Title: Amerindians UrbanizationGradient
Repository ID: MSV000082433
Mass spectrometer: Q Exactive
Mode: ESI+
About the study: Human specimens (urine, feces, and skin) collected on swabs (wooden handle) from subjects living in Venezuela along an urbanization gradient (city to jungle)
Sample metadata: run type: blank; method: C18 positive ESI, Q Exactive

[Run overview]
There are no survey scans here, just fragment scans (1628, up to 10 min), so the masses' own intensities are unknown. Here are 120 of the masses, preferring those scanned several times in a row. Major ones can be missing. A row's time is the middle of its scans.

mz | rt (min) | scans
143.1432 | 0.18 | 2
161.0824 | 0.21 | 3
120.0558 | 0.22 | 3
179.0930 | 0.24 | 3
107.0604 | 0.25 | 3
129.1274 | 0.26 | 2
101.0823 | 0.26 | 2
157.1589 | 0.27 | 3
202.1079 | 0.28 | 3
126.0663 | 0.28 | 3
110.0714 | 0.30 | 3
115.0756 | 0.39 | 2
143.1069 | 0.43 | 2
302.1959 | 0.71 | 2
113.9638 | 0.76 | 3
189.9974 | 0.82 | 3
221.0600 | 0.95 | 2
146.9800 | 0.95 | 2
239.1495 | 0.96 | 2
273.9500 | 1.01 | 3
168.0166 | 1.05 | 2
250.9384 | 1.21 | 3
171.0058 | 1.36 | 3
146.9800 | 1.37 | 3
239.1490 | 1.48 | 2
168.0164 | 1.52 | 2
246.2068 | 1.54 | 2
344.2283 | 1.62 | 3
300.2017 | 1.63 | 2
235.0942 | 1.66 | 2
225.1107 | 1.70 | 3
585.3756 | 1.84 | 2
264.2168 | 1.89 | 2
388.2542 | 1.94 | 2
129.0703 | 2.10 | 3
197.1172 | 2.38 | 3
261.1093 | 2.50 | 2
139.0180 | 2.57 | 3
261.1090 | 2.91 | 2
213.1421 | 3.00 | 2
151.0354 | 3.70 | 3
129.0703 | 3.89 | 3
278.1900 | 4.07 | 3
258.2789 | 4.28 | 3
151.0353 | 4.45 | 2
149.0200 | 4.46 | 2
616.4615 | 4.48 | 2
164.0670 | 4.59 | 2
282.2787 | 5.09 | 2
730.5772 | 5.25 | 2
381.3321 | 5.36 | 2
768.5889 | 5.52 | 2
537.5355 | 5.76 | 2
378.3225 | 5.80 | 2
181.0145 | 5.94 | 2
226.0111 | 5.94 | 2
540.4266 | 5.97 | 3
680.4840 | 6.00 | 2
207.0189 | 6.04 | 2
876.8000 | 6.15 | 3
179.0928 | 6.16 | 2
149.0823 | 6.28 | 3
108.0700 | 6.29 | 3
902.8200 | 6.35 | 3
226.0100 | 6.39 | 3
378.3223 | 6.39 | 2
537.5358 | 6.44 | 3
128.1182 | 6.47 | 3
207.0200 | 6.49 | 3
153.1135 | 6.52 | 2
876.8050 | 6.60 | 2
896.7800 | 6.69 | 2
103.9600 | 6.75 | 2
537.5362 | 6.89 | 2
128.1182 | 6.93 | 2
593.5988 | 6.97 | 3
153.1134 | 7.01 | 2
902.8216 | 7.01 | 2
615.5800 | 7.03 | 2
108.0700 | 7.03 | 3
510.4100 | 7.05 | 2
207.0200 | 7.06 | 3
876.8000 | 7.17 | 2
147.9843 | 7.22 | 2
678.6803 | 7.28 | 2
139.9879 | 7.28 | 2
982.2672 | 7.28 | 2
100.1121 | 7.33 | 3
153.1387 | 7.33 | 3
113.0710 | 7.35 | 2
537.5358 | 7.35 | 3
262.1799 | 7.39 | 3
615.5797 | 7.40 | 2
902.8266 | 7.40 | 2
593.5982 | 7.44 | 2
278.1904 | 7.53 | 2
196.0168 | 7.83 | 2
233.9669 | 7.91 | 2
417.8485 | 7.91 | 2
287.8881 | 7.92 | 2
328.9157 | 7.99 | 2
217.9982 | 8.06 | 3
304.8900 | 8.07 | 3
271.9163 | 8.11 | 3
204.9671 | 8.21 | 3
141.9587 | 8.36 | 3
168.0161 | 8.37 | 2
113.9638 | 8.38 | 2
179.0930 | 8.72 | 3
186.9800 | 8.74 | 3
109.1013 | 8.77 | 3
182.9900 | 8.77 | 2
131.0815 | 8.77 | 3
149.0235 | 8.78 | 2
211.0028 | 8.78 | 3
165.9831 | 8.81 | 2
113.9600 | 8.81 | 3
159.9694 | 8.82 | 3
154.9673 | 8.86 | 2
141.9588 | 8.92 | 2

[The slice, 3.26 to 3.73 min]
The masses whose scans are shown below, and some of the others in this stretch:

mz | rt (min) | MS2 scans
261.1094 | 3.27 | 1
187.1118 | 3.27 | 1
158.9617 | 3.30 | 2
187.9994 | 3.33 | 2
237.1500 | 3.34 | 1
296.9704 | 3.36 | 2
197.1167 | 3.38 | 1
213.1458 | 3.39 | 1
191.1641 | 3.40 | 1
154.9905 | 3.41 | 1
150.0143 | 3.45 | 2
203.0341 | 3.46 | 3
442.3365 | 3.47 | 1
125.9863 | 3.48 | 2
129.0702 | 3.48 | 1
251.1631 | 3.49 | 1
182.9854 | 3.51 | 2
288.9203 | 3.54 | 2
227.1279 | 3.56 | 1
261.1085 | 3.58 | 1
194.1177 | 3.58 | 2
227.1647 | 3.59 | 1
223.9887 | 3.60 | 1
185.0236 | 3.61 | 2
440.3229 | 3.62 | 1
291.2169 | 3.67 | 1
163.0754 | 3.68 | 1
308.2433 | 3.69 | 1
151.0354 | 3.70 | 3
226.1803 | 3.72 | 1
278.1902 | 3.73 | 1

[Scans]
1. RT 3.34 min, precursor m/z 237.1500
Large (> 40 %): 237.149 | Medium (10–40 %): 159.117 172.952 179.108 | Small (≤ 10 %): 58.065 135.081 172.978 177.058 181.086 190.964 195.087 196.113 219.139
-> The ion is C14H21O3+. This scan alone may not settle the call.
Peaks: 135.081 C9H11O+; 159.117 C12H15+ (loss of C2H6O3); 179.108 C11H15O2+ (loss of C3H6O); 181.086 C10H13O3+ (loss of C4H8); 219.139 C14H19O2+ (loss of H2O); 237.149 C14H21O3+ precursor

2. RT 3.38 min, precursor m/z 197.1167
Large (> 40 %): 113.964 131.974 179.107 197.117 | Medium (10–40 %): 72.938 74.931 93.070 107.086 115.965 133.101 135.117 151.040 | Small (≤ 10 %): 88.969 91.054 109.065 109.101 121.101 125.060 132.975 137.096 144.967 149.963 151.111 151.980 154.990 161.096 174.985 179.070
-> The ion is C11H17O3+.

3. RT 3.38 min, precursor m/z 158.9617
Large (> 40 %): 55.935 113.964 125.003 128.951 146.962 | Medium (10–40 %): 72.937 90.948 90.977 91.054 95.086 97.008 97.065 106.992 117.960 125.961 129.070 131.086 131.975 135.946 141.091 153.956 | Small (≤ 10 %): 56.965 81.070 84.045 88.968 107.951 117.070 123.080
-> Likely salt cluster ion.

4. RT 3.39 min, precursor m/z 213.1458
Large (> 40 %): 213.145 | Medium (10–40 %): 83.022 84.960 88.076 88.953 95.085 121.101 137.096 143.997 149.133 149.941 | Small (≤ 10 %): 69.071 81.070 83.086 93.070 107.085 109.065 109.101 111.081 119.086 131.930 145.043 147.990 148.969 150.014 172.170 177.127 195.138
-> No annotation.

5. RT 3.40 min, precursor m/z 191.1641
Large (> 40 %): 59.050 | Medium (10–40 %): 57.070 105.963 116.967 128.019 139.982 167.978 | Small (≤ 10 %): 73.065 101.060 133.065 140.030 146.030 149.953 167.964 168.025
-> C10H23O3+; most likely C10H22O3 as [M+H]+. No structure assigned. Much of the strong signal is not assigned to this ion.

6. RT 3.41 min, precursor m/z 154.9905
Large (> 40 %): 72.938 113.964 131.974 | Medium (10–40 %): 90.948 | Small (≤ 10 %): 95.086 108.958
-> Likely inorganic or metal-containing ion.

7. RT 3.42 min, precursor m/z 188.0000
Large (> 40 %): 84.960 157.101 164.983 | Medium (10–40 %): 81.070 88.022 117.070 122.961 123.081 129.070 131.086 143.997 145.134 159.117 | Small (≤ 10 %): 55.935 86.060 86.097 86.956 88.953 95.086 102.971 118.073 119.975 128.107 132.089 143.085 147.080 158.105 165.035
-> Likely inorganic or metal-containing ion. This scan alone may not settle the call.

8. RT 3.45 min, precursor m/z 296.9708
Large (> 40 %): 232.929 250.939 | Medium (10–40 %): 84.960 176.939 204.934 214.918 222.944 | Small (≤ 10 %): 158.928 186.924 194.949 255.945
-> Likely inorganic or metal-containing ion.

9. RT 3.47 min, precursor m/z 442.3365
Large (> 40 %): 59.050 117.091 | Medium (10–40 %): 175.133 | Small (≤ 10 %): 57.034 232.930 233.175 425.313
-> Likely PPG (7), CC(O)COC(C)COC(C)COC(C)COC(C)COC(C)COC(C)CO (C21H44O8, [M+NH4]+). Likely class: Organooxygen compounds.
Peaks: 57.034 C3H5O+; 59.050 C3H7O+; 117.091 C6H13O2+; 175.133 C9H19O3+; 233.175 C12H25O4+; 425.313 C21H45O8+ (loss of NH3)
Ranked candidates for C21H44O8 [M+NH4]+: PPG (7), CC(O)COC(C)COC(C)COC(C)COC(C)COC(C)COC(C)CO: 86%; CC(O)COCC(C)OCC(C)OCC(C)OCC(C)OCC(C)OCC(C)O: 3%; something else: 11%

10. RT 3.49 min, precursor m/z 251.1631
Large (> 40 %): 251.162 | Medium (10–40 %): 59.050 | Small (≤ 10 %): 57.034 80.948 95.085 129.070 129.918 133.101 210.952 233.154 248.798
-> Candidate ion formulas, none certain: C15H23O3+, score 0.78. If C15H23O3+: fragment formulas: 233.154 C15H21O2+, 133.101 C10H13+, 129.070 C10H9+, 95.085 C7H11+, 59.050 C3H7O+, 57.034 C3H5O+.

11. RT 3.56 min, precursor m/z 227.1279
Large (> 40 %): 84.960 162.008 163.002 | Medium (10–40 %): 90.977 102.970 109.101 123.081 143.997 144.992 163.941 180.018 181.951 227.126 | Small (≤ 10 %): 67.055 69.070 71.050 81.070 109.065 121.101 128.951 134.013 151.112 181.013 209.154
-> Best ion formula, uncertain: C12H19O4+. This scan alone may not settle the call. Much of the strong signal is not assigned to this ion.

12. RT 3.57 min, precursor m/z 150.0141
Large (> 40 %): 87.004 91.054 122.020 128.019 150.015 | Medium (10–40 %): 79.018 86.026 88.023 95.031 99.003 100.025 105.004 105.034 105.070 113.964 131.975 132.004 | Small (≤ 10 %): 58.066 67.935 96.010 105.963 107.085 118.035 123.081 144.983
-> Precursor loses H2O to 132.004, CO to 122.020. Fragments with one fitting formula: 79.018 C5H3O+.

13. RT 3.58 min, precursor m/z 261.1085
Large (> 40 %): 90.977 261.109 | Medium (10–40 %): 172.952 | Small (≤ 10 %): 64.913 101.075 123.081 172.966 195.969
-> Likely inorganic or metal-containing ion.

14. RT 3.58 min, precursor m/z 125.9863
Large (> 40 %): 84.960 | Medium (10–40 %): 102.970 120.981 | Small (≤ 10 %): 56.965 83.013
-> Probably not a sample metabolite as such: calcium adduct ion, CaC3H4NO2+.

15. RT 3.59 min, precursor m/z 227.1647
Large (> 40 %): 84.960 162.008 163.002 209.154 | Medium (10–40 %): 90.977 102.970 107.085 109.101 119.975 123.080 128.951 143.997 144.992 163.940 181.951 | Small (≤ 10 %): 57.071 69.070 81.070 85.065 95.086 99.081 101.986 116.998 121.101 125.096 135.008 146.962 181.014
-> The ion is C13H23O3+. This scan alone may not settle the call. Much of the strong signal is not assigned to this ion.

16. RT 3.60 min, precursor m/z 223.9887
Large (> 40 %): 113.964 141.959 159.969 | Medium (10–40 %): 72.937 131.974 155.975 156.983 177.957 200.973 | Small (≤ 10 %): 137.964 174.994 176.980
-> Likely inorganic or metal-containing ion.

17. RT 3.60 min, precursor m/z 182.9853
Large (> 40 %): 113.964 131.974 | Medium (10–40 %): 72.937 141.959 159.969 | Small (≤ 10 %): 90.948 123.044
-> Likely inorganic or metal-containing ion.

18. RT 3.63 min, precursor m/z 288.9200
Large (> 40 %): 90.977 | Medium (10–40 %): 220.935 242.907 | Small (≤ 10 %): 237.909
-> Likely inorganic or metal-containing ion.

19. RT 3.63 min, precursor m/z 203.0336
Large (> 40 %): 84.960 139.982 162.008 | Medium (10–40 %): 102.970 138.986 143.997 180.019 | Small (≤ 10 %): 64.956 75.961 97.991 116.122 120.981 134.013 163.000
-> Probably not a sample metabolite as such: calcium adduct ion, CaC5H11N2O4+.

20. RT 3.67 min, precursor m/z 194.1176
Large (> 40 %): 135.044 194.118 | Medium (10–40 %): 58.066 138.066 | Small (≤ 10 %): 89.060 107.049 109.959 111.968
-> [M]+ of C11H16NO2; best candidate, uncertain: (4-carboxyphenyl)methyl-trimethylazanium, C[N+](C)(C)Cc1ccc(C(=O)O)cc1.
Peaks: 58.066 C3H8N+; 107.049 C7H7O+ (loss of C4H9NO); 135.044 C8H7O2+ (loss of C3H9N); 194.118 C11H16NO2+ precursor
Ranked candidates for C11H16NO2 [M]+: (4-carboxyphenyl)methyl-trimethylazanium, C[N+](C)(C)Cc1ccc(C(=O)O)cc1: 55%; (3-carboxyphenyl)methyl-trimethylazanium, C[N+](C)(C)Cc1cccc(C(=O)O)c1: 6%; something else: 39%

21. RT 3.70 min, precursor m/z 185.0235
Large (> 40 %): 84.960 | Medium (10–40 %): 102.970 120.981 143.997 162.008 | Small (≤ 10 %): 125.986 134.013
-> Probably not a sample metabolite as such: calcium adduct ion, CaC5H9N2O3+.

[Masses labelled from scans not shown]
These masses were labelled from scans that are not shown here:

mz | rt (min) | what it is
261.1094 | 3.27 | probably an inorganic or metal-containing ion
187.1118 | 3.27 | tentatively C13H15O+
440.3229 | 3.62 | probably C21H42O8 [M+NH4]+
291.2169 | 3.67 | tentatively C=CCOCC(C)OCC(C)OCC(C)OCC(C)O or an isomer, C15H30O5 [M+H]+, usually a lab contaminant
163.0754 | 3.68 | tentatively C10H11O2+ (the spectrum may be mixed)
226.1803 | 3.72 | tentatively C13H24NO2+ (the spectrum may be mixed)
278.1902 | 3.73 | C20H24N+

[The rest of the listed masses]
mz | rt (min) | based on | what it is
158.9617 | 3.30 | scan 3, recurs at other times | probably a salt cluster ion (perhaps background, or a peak's tail)
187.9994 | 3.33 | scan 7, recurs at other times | probably an inorganic or metal-containing ion (perhaps background, or a peak's tail)
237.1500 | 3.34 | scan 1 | probably C14H21O3+
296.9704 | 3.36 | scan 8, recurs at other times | probably an inorganic or metal-containing ion (perhaps background, or a peak's tail)
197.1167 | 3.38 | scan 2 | probably C11H17O3+
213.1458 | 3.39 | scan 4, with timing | probably [M+Na]+ of the molecule that gives 191.1641 (C10H22O3)
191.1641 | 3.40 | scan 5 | probably C10H22O3 [M+H]+ (the spectrum may be mixed)
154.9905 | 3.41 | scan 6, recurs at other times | probably an inorganic or metal-containing ion (perhaps background, or a peak's tail)
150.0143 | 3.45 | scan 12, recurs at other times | unlabelled (perhaps background, or a peak's tail)
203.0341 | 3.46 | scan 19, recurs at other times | probably a calcium adduct ion (perhaps background, or a peak's tail)
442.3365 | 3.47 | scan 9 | likely PPG (7), C21H44O8 [M+NH4]+, usually a lab contaminant
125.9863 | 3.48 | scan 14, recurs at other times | probably a calcium adduct ion (perhaps background, or a peak's tail)
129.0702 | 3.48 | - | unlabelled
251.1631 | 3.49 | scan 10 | unlabelled
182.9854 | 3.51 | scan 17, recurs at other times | probably an inorganic or metal-containing ion (perhaps background, or a peak's tail)
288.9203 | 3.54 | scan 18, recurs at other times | probably an inorganic or metal-containing ion (perhaps background, or a peak's tail)
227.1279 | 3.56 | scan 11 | tentatively C12H19O4+ (the spectrum may be mixed)
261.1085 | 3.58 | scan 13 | probably an inorganic or metal-containing ion
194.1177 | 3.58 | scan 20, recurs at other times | tentatively (4-carboxyphenyl)methyl-trimethylazanium, C11H16NO2 [M]+, usually a lab contaminant (perhaps background, or a peak's tail)
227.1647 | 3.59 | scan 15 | probably C13H23O3+ (the spectrum may be mixed)
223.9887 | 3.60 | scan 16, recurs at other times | probably an inorganic or metal-containing ion (perhaps background, or a peak's tail)
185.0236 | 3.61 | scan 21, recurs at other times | probably a calcium adduct ion (perhaps background, or a peak's tail)
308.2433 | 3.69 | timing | probably [M+NH4]+ of the molecule that gives 291.2169 (tentatively C=CCOCC(C)OCC(C)OCC(C)OCC(C)O or an isomer), usually a lab contaminant
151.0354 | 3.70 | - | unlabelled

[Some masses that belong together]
- At 3.40 min, 2 masses probably come from one molecule, C10H22O3: 191.1641 [M+H]+ and 213.1458 [M+Na]+.
- At 3.67 min, 2 masses probably come from one molecule, tentatively C=CCOCC(C)OCC(C)OCC(C)OCC(C)O or an isomer (C15H30O5), usually a lab contaminant: 291.2169 [M+H]+ and 308.2433 [M+NH4]+.